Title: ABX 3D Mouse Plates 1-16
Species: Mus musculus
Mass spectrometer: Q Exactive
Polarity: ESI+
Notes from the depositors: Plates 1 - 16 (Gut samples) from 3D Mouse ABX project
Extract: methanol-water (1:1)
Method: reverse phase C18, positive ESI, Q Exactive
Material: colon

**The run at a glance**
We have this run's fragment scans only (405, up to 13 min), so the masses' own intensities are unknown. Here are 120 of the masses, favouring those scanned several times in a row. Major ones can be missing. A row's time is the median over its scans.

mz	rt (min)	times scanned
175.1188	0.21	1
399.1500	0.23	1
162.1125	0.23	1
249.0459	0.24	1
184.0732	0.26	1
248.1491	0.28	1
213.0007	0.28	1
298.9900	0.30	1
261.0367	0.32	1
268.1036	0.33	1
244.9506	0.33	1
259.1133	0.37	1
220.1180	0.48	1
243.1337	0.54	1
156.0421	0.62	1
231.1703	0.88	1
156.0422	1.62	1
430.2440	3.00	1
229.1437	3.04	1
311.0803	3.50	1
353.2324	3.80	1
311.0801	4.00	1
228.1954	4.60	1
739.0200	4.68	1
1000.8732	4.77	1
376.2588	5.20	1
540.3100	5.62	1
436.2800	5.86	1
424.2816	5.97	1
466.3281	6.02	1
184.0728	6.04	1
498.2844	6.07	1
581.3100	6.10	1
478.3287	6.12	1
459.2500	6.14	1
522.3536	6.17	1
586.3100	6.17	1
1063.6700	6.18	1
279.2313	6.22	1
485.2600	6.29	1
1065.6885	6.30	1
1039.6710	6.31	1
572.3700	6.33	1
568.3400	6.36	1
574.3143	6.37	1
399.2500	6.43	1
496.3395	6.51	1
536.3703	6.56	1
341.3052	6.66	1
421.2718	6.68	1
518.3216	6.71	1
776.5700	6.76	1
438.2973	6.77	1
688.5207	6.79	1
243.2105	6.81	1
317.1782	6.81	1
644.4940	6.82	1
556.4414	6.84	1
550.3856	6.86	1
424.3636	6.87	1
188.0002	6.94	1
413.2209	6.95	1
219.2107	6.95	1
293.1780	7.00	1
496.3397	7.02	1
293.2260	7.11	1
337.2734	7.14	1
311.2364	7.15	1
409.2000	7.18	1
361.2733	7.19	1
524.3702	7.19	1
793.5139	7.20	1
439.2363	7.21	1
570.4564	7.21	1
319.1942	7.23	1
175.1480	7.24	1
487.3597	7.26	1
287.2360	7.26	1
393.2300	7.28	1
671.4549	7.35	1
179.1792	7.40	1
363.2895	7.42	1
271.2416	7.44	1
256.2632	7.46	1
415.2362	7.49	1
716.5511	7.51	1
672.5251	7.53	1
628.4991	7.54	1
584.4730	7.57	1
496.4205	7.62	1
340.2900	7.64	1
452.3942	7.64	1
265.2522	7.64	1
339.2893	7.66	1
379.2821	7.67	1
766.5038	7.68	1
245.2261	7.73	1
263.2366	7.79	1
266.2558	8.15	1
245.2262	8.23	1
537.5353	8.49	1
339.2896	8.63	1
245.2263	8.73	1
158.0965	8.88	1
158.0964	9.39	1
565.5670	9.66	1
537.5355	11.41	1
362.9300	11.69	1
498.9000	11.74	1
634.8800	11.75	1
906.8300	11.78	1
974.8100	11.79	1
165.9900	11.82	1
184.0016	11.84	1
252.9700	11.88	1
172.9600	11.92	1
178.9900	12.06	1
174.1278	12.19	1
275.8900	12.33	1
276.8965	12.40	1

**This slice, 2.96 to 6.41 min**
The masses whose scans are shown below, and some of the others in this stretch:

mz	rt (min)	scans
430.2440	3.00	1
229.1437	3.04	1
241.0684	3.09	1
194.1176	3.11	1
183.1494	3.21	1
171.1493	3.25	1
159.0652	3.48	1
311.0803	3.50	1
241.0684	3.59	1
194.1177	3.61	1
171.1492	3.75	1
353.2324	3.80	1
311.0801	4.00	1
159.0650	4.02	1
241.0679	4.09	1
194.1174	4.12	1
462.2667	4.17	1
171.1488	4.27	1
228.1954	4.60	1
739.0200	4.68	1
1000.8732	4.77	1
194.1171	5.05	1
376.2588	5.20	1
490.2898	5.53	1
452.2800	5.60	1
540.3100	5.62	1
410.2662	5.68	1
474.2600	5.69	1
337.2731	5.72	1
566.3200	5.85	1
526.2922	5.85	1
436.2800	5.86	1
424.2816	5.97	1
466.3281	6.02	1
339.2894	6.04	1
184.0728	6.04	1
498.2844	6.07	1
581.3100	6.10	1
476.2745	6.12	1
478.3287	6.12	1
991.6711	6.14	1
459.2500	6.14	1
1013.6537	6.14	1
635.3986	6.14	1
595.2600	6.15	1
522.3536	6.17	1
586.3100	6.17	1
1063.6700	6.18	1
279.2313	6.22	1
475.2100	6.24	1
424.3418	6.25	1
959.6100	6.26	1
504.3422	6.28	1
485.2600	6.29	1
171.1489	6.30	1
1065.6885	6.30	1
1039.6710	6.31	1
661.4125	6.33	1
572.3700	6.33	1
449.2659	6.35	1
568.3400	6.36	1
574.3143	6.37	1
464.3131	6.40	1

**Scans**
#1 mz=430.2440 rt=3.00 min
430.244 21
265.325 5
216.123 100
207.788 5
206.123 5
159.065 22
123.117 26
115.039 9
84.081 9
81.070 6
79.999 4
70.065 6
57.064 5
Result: [M+H]+ of C21H35NO8, probably COC(=O)CCC(=O)OCCN1C(C)(C)CC(OC(=O)CCC(=O)OC)CC1(C)C.
Peak assignments:
  m/z 70.065 C4H8N+
  m/z 81.070 C6H9+
  m/z 84.081 C5H10N+ tetrahydropyridinium (piperidine type)
  m/z 115.039 C5H7O3+ (*C(=O)CCC(=O)OC)
  m/z 123.117 C9H15+
  m/z 159.065 C7H11O4+ (*CCOC(=O)CCC(=O)OC)
  m/z 216.123 C10H18NO4+
  m/z 430.244 C21H36NO8+ (precursor)
Possible structures for C21H35NO8 [M+H]+ (probability):
  COC(=O)CCC(=O)OCCN1C(C)(C)CC(OC(=O)CCC(=O)OC)CC1(C)C (0.75)
  none of these (0.25)

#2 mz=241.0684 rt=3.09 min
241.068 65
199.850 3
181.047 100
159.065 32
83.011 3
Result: Tentatively triacetin, CC(=O)OCC(COC(C)=O)OC(C)=O (C9H14O6, [M+Na]+). Likely class: Glycerolipids.
Peak assignments:
  m/z 159.065 C7H11O4+ loss of C2H3NaO2
  m/z 181.047 C7H10NaO4+ loss of C2H4O2
  m/z 241.068 C9H14NaO6+ (precursor)
Possible structures for C9H14O6 [M+Na]+ (probability):
  triacetin, CC(=O)OCC(COC(C)=O)OC(C)=O (0.69)
  none of these (0.31)

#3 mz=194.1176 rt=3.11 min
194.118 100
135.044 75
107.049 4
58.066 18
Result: Tentatively (4-carboxyphenyl)methyl-trimethylazanium, C[N+](C)(C)Cc1ccc(C(=O)O)cc1 (C11H16NO2, [M]+).
Peak assignments:
  m/z 58.066 C3H8N+ loss of C8H8O2
  m/z 107.049 C7H7O+ loss of C4H9NO
  m/z 135.044 C8H7O2+ loss of C3H9N
  m/z 194.118 C11H16NO2+ (precursor)
Possible structures for C11H16NO2 [M]+ (probability):
  (4-carboxyphenyl)methyl-trimethylazanium, C[N+](C)(C)Cc1ccc(C(=O)O)cc1 (0.58)
  (3-carboxyphenyl)methyl-trimethylazanium, C[N+](C)(C)Cc1cccc(C(=O)O)c1 (0.06)
  none of these (0.36)

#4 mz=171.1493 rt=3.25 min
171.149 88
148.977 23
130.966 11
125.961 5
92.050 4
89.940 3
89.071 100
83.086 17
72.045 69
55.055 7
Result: Tentatively 3-Cyclohexyl-1,1-dimethylurea, CN(C)C(=O)NC1CCCCC1 (C9H18N2O, [M+H]+).
Peak assignments:
  m/z 55.055 C4H7+ loss of C5H12N2O
  m/z 72.045 C3H6NO+ loss of C6H13N
  m/z 83.086 C6H11+ loss of C3H8N2O
  m/z 89.071 C3H9N2O+ loss of C6H10
  m/z 92.050 C6H6N+
  m/z 171.149 C9H19N2O+ (precursor)
Possible structures for C9H18N2O [M+H]+ (probability):
  3-Cyclohexyl-1,1-dimethylurea, CN(C)C(=O)NC1CCCCC1 (0.58)
  none of these (0.42)

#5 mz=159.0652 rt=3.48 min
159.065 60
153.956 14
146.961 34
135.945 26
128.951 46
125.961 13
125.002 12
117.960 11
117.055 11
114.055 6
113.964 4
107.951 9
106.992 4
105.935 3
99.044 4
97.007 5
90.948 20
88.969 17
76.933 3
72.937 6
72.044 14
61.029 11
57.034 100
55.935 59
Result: Tentative composition C7H11O4+.

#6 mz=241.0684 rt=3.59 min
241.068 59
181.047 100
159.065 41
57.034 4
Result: [M+Na]+ of C9H14O6, probably triacetin, CC(=O)OCC(COC(C)=O)OC(C)=O. Likely class: Glycerolipids.
Peak assignments:
  m/z 159.065 C7H11O4+ loss of C2H3NaO2
  m/z 181.047 C7H10NaO4+ loss of C2H4O2
  m/z 241.068 C9H14NaO6+ (precursor)
Possible structures for C9H14O6 [M+Na]+ (probability):
  triacetin, CC(=O)OCC(COC(C)=O)OC(C)=O (0.78)
  none of these (0.22)

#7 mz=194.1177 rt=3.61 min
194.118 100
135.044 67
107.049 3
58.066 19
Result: Tentatively (4-carboxyphenyl)methyl-trimethylazanium, C[N+](C)(C)Cc1ccc(C(=O)O)cc1 (C11H16NO2, [M]+).
Peak assignments:
  m/z 58.066 C3H8N+ loss of C8H8O2
  m/z 107.049 C7H7O+ loss of C4H9NO
  m/z 135.044 C8H7O2+ loss of C3H9N
  m/z 194.118 C11H16NO2+ (precursor)
Possible structures for C11H16NO2 [M]+ (probability):
  (4-carboxyphenyl)methyl-trimethylazanium, C[N+](C)(C)Cc1ccc(C(=O)O)cc1 (0.58)
  (3-carboxyphenyl)methyl-trimethylazanium, C[N+](C)(C)Cc1cccc(C(=O)O)c1 (0.06)
  none of these (0.36)

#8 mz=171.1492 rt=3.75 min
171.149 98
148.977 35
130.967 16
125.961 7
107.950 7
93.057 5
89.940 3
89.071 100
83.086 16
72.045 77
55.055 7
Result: [M+H]+ of C9H18N2O; a weak lead is 3-Cyclohexyl-1,1-dimethylurea, CN(C)C(=O)NC1CCCCC1 or something close to it.
Peak assignments:
  m/z 55.055 C4H7+ loss of C5H12N2O
  m/z 72.045 C3H6NO+ loss of C6H13N
  m/z 83.086 C6H11+ loss of C3H8N2O
  m/z 89.071 C3H9N2O+ loss of C6H10
  m/z 171.149 C9H19N2O+ (precursor)
Possible structures for C9H18N2O [M+H]+ (probability):
  3-Cyclohexyl-1,1-dimethylurea, CN(C)C(=O)NC1CCCCC1 (0.35)
  none of these (0.65)

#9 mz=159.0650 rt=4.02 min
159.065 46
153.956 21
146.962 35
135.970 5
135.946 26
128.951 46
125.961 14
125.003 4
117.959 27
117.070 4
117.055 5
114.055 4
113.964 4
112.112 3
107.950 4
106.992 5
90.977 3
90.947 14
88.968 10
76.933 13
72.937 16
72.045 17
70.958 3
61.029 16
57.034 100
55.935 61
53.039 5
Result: Tentative composition C7H11O4+.

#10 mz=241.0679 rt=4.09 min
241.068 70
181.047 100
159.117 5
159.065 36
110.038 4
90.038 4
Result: Likely triacetin, CC(=O)OCC(COC(C)=O)OC(C)=O or a close isomer (C9H14O6, [M+Na]+).
Peak assignments:
  m/z 159.065 C7H11O4+ loss of C2H3NaO2
  m/z 181.047 C7H10NaO4+ loss of C2H4O2
  m/z 241.068 C9H14NaO6+ (precursor)
Possible structures for C9H14O6 [M+Na]+ (probability):
  triacetin, CC(=O)OCC(COC(C)=O)OC(C)=O (0.44)
  dimethyl 3-acetyloxypentanedioate, COC(=O)CC(CC(=O)OC)OC(C)=O (0.05)
  none of these (0.51)

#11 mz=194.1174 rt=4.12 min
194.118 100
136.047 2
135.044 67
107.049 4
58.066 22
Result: Tentatively (4-carboxyphenyl)methyl-trimethylazanium, C[N+](C)(C)Cc1ccc(C(=O)O)cc1 (C11H16NO2, [M]+).
Peak assignments:
  m/z 58.066 C3H8N+ loss of C8H8O2
  m/z 107.049 C7H7O+ loss of C4H9NO
  m/z 135.044 C8H7O2+ loss of C3H9N
  m/z 194.118 C11H16NO2+ (precursor)
Possible structures for C11H16NO2 [M]+ (probability):
  (4-carboxyphenyl)methyl-trimethylazanium, C[N+](C)(C)Cc1ccc(C(=O)O)cc1 (0.58)
  (3-carboxyphenyl)methyl-trimethylazanium, C[N+](C)(C)Cc1cccc(C(=O)O)c1 (0.06)
  none of these (0.36)

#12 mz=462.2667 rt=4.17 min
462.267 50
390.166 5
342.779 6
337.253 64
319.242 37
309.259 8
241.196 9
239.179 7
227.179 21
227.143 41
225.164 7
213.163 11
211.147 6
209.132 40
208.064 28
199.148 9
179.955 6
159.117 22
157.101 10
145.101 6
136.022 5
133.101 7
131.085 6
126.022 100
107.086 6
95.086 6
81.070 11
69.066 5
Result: Tentative composition C26H40NO4S+.
Peak assignments:
  m/z 81.070 C6H9+
  m/z 95.086 C7H11+
  m/z 107.086 C8H11+
  m/z 126.022 C2H8NO3S+
  m/z 131.085 C10H11+
  m/z 133.101 C10H13+
  m/z 136.022 C7H6NS+
  m/z 145.101 C11H13+
  m/z 157.101 C12H13+
  m/z 159.117 C12H15+
  m/z 199.148 C15H19+
  m/z 208.064 C7H14NO4S+
  m/z 209.132 C16H17+
  m/z 211.147 C16H19+
  m/z 213.163 C16H21+
  m/z 225.164 C17H21+
  m/z 227.143 C16H19O+
  m/z 227.179 C17H23+
  m/z 239.179 C18H23+
  m/z 241.196 C18H25+
  m/z 319.242 C24H31+
  m/z 337.253 C24H33O+ loss of C2H7NO3S
  m/z 462.267 C26H40NO4S+ (precursor)

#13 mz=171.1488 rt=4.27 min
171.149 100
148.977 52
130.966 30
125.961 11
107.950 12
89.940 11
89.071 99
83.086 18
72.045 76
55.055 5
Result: [M+H]+ of C9H18N2O; a weak lead is 3-Cyclohexyl-1,1-dimethylurea, CN(C)C(=O)NC1CCCCC1 or something close to it.
Peak assignments:
  m/z 55.055 C4H7+ loss of C5H12N2O
  m/z 72.045 C3H6NO+ loss of C6H13N
  m/z 83.086 C6H11+ loss of C3H8N2O
  m/z 89.071 C3H9N2O+ loss of C6H10
  m/z 171.149 C9H19N2O+ (precursor)
Possible structures for C9H18N2O [M+H]+ (probability):
  3-Cyclohexyl-1,1-dimethylurea, CN(C)C(=O)NC1CCCCC1 (0.35)
  none of these (0.65)

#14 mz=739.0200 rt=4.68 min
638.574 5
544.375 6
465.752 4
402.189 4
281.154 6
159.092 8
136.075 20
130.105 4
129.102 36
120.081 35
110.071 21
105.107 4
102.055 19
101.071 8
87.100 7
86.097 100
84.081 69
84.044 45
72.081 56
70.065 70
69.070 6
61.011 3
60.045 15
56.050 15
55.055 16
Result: Low-mass fragments fit 159.092 C10H11N2+, 136.075 C8H10NO+, 120.081 C8H10N+, 110.071 C5H8N3+, 102.055 C4H8NO2+, 101.071 C4H9N2O+, 86.097 C5H12N+, 84.081 C5H10N+, 84.044 C4H6NO+, 72.081 C4H10N+, 70.065 C4H8N+, 69.070 C5H9+, 60.045 C2H6NO+, 56.050 C3H6N+, 55.055 C4H7+. Formula: undetermined. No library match.

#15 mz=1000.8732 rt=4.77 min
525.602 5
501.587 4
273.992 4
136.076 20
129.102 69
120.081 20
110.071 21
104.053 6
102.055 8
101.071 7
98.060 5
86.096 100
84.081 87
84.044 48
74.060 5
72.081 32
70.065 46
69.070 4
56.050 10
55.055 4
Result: Low-mass fragments fit 136.076 C8H10NO+, 129.102 C6H13N2O+, 120.081 C8H10N+, 110.071 C5H8N3+, 102.055 C4H8NO2+, 101.071 C4H9N2O+, 86.096 C5H12N+, 84.081 C5H10N+, 84.044 C4H6NO+, 74.060 C3H8NO+, 72.081 C4H10N+, 70.065 C4H8N+, 56.050 C3H6N+. Formula: undetermined. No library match.

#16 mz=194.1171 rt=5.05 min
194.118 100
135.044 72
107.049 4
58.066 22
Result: Tentatively (4-carboxyphenyl)methyl-trimethylazanium, C[N+](C)(C)Cc1ccc(C(=O)O)cc1 (C11H16NO2, [M]+).
Peak assignments:
  m/z 58.066 C3H8N+ loss of C8H8O2
  m/z 107.049 C7H7O+ loss of C4H9NO
  m/z 135.044 C8H7O2+ loss of C3H9N
  m/z 194.118 C11H16NO2+ (precursor)
Possible structures for C11H16NO2 [M]+ (probability):
  (4-carboxyphenyl)methyl-trimethylazanium, C[N+](C)(C)Cc1ccc(C(=O)O)cc1 (0.58)
  (3-carboxyphenyl)methyl-trimethylazanium, C[N+](C)(C)Cc1cccc(C(=O)O)c1 (0.06)
  none of these (0.36)

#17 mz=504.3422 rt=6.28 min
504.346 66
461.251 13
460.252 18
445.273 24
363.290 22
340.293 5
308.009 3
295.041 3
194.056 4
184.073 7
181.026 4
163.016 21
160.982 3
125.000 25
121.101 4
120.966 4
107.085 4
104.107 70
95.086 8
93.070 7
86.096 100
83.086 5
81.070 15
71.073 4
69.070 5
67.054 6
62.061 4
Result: Tentative composition C26H51NO6P+. Likely class: Glycerophospholipids.
Peak assignments:
  m/z 62.061 C2H8NO+
  m/z 67.054 C5H7+
  m/z 69.070 C5H9+
  m/z 81.070 C6H9+
  m/z 83.086 C6H11+
  m/z 86.096 C5H12N+
  m/z 93.070 C7H9+
  m/z 95.086 C7H11+
  m/z 104.107 C5H14NO+
  m/z 125.000 C2H6O4P+
  m/z 163.016 C5H8O4P+
  m/z 181.026 C5H10O5P+
  m/z 184.073 C5H15NO4P+
  m/z 363.290 C23H39O3+
  m/z 504.346 C26H51NO6P+ (precursor)

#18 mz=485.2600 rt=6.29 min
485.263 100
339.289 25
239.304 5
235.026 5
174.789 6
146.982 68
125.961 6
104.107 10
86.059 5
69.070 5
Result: Low-mass fragments fit 104.107 C5H14NO+, 69.070 C5H9+. Formula: undetermined. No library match.

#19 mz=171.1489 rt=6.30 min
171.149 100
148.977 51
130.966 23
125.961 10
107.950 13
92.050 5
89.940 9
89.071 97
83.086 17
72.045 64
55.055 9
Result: [M+H]+ of C9H18N2O; a weak lead is 3-Cyclohexyl-1,1-dimethylurea, CN(C)C(=O)NC1CCCCC1 or something close to it.
Peak assignments:
  m/z 55.055 C4H7+ loss of C5H12N2O
  m/z 72.045 C3H6NO+ loss of C6H13N
  m/z 83.086 C6H11+ loss of C3H8N2O
  m/z 89.071 C3H9N2O+ loss of C6H10
  m/z 92.050 C6H6N+
  m/z 171.149 C9H19N2O+ (precursor)
Possible structures for C9H18N2O [M+H]+ (probability):
  3-Cyclohexyl-1,1-dimethylurea, CN(C)C(=O)NC1CCCCC1 (0.35)
  none of these (0.65)

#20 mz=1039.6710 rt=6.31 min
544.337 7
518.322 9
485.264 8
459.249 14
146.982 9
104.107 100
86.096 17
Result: Probably LPC 18:2, C26H50NO7P, as [2M+H]+. Another ion of the same compound would help confirm this.
Peak assignments:
  m/z 86.096 C5H12N+
  m/z 104.107 C5H14NO+
  m/z 459.249 C25H35N2O6+

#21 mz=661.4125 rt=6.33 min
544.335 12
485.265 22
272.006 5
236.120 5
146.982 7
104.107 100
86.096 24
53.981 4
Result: Low-mass fragments fit 104.107 C5H14NO+, 86.096 C5H12N+. Formula: undetermined. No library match.

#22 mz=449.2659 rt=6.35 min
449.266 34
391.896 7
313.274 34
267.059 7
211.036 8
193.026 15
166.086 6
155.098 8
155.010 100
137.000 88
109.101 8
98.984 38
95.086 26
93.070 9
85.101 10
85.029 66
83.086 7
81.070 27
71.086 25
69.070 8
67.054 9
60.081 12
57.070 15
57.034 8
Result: Tentative composition C22H42O7P+. Another ion of the same compound would help confirm this.
Peak assignments:
  m/z 57.034 C3H5O+
  m/z 57.070 C4H9+
  m/z 67.054 C5H7+
  m/z 69.070 C5H9+
  m/z 71.086 C5H11+
  m/z 81.070 C6H9+
  m/z 83.086 C6H11+
  m/z 85.029 C4H5O2+
  m/z 85.101 C6H13+
  m/z 93.070 C7H9+
  m/z 95.086 C7H11+
  m/z 98.984 H4O4P+
  m/z 109.101 C8H13+
  m/z 137.000 C3H6O4P+
  m/z 155.010 C3H8O5P+
  m/z 193.026 C6H10O5P+
  m/z 211.036 C6H12O6P+
  m/z 313.274 C19H37O3+ loss of C3H5O4P
  m/z 449.266 C22H42O7P+ (precursor)

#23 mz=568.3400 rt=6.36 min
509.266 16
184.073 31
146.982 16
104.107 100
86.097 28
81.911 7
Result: C28H52NNaO7P+; most likely C28H52NO7P as [M+Na]+. No structure assigned. Likely class: Glycerophospholipids.
Peak assignments:
  m/z 86.097 C5H12N+
  m/z 104.107 C5H14NO+
  m/z 146.982 C2H5NaO4P+
  m/z 509.266 C25H43NaO7P+ loss of C3H9N

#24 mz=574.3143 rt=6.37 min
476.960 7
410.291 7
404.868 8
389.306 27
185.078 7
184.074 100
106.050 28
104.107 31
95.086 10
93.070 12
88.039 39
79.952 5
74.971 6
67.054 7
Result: C28H49NO9P+; most likely C28H48NO9P as [M+H]+. No structure assigned. Likely class: Glycerophospholipids. This scan alone may not settle the call.
Peak assignments:
  m/z 67.054 C5H7+
  m/z 88.039 C3H6NO2+
  m/z 93.070 C7H9+
  m/z 95.086 C7H11+
  m/z 104.107 C5H14NO+
  m/z 106.050 C3H8NO3+
  m/z 184.074 C5H15NO4P+
  m/z 389.306 C25H41O3+ loss of C3H8NO6P
  m/z 410.291 C23H40NO5+ loss of C5H9O4P

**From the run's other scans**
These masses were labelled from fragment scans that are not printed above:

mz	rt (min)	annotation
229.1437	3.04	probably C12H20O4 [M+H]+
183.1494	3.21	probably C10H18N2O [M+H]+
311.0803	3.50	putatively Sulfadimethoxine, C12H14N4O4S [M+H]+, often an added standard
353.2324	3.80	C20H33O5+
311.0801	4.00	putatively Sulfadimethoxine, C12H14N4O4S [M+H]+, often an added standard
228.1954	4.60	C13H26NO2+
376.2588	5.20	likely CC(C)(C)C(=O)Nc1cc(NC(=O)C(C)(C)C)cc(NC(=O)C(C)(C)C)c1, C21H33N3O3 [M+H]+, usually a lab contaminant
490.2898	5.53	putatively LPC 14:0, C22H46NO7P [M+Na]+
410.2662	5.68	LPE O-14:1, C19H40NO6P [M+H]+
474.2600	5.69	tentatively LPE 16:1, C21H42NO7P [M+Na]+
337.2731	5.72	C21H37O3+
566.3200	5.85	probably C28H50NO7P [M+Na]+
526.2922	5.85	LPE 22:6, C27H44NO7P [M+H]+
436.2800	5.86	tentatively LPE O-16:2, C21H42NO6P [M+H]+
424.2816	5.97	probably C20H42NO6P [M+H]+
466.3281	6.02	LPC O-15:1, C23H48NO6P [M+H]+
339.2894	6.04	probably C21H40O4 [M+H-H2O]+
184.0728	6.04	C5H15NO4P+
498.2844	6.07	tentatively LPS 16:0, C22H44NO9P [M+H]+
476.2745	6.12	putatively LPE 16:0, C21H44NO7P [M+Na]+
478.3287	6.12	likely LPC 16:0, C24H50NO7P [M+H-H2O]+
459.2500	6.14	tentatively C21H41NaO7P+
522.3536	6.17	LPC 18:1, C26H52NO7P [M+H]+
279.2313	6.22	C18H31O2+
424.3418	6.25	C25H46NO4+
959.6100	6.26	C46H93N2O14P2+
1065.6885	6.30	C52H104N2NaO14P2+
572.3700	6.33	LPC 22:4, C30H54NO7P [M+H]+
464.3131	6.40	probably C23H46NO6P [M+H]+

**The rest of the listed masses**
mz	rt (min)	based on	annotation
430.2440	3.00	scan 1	likely COC(=O)CCC(=O)OCCN1C(C)(C)CC(OC(=O)CCC(=O)OC)CC1(C)C, C21H35NO8 [M+H]+, usually a lab contaminant
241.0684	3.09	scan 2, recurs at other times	tentatively triacetin, C9H14O6 [M+Na]+ (perhaps background, or a peak's tail)
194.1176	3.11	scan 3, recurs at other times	tentatively (4-carboxyphenyl)methyl-trimethylazanium, C11H16NO2 [M]+, usually a lab contaminant (perhaps background, or a peak's tail)
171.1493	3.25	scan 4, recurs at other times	tentatively 3-Cyclohexyl-1,1-dimethylurea, C9H18N2O [M+H]+ (perhaps background, or a peak's tail)
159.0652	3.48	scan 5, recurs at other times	tentatively C7H11O4+ (perhaps background, or a peak's tail)
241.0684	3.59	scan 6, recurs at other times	likely triacetin, C9H14O6 [M+Na]+ (perhaps background, or a peak's tail)
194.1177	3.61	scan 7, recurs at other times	tentatively (4-carboxyphenyl)methyl-trimethylazanium, C11H16NO2 [M]+, usually a lab contaminant (perhaps background, or a peak's tail)
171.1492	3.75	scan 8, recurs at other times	tentatively 3-Cyclohexyl-1,1-dimethylurea or an isomer, C9H18N2O [M+H]+ (perhaps background, or a peak's tail)
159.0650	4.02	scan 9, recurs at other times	tentatively C7H11O4+ (perhaps background, or a peak's tail)
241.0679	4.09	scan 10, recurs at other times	likely triacetin or an isomer, C9H14O6 [M+Na]+ (perhaps background, or a peak's tail)
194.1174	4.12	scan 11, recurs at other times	tentatively (4-carboxyphenyl)methyl-trimethylazanium, C11H16NO2 [M]+, usually a lab contaminant (perhaps background, or a peak's tail)
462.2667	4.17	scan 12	tentatively C26H40NO4S+
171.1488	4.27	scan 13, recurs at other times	tentatively 3-Cyclohexyl-1,1-dimethylurea or an isomer, C9H18N2O [M+H]+ (perhaps background, or a peak's tail)
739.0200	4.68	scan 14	unknown
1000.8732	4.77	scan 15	unknown
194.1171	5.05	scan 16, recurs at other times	tentatively (4-carboxyphenyl)methyl-trimethylazanium, C11H16NO2 [M]+, usually a lab contaminant (perhaps background, or a peak's tail)
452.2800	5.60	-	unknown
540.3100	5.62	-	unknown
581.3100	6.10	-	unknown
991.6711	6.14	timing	probably [2M+H]+ of the molecule that gives 478.3287 (likely LPC 16:0)
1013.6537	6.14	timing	probably [2M+Na]+ of the molecule that gives 478.3287 (likely LPC 16:0)
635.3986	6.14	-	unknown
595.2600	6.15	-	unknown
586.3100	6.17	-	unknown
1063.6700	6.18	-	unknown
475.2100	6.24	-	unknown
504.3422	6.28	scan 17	tentatively C26H51NO6P+
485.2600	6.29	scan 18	unknown
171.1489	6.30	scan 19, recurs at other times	tentatively 3-Cyclohexyl-1,1-dimethylurea or an isomer, C9H18N2O [M+H]+ (perhaps background, or a peak's tail)
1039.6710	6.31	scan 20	likely LPC 18:2, C26H50NO7P [2M+H]+
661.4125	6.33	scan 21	unknown
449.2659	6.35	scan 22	tentatively C22H42O7P+
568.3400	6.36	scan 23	probably C28H52NO7P [M+Na]+
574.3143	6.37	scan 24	probably C28H48NO9P [M+H]+

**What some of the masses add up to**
- At 6.12 min, 3 masses probably come from one molecule, likely LPC 16:0 (C24H50NO7P): 478.3287 [M+H-H2O]+, 991.6711 [2M+H]+ and 1013.6537 [2M+Na]+.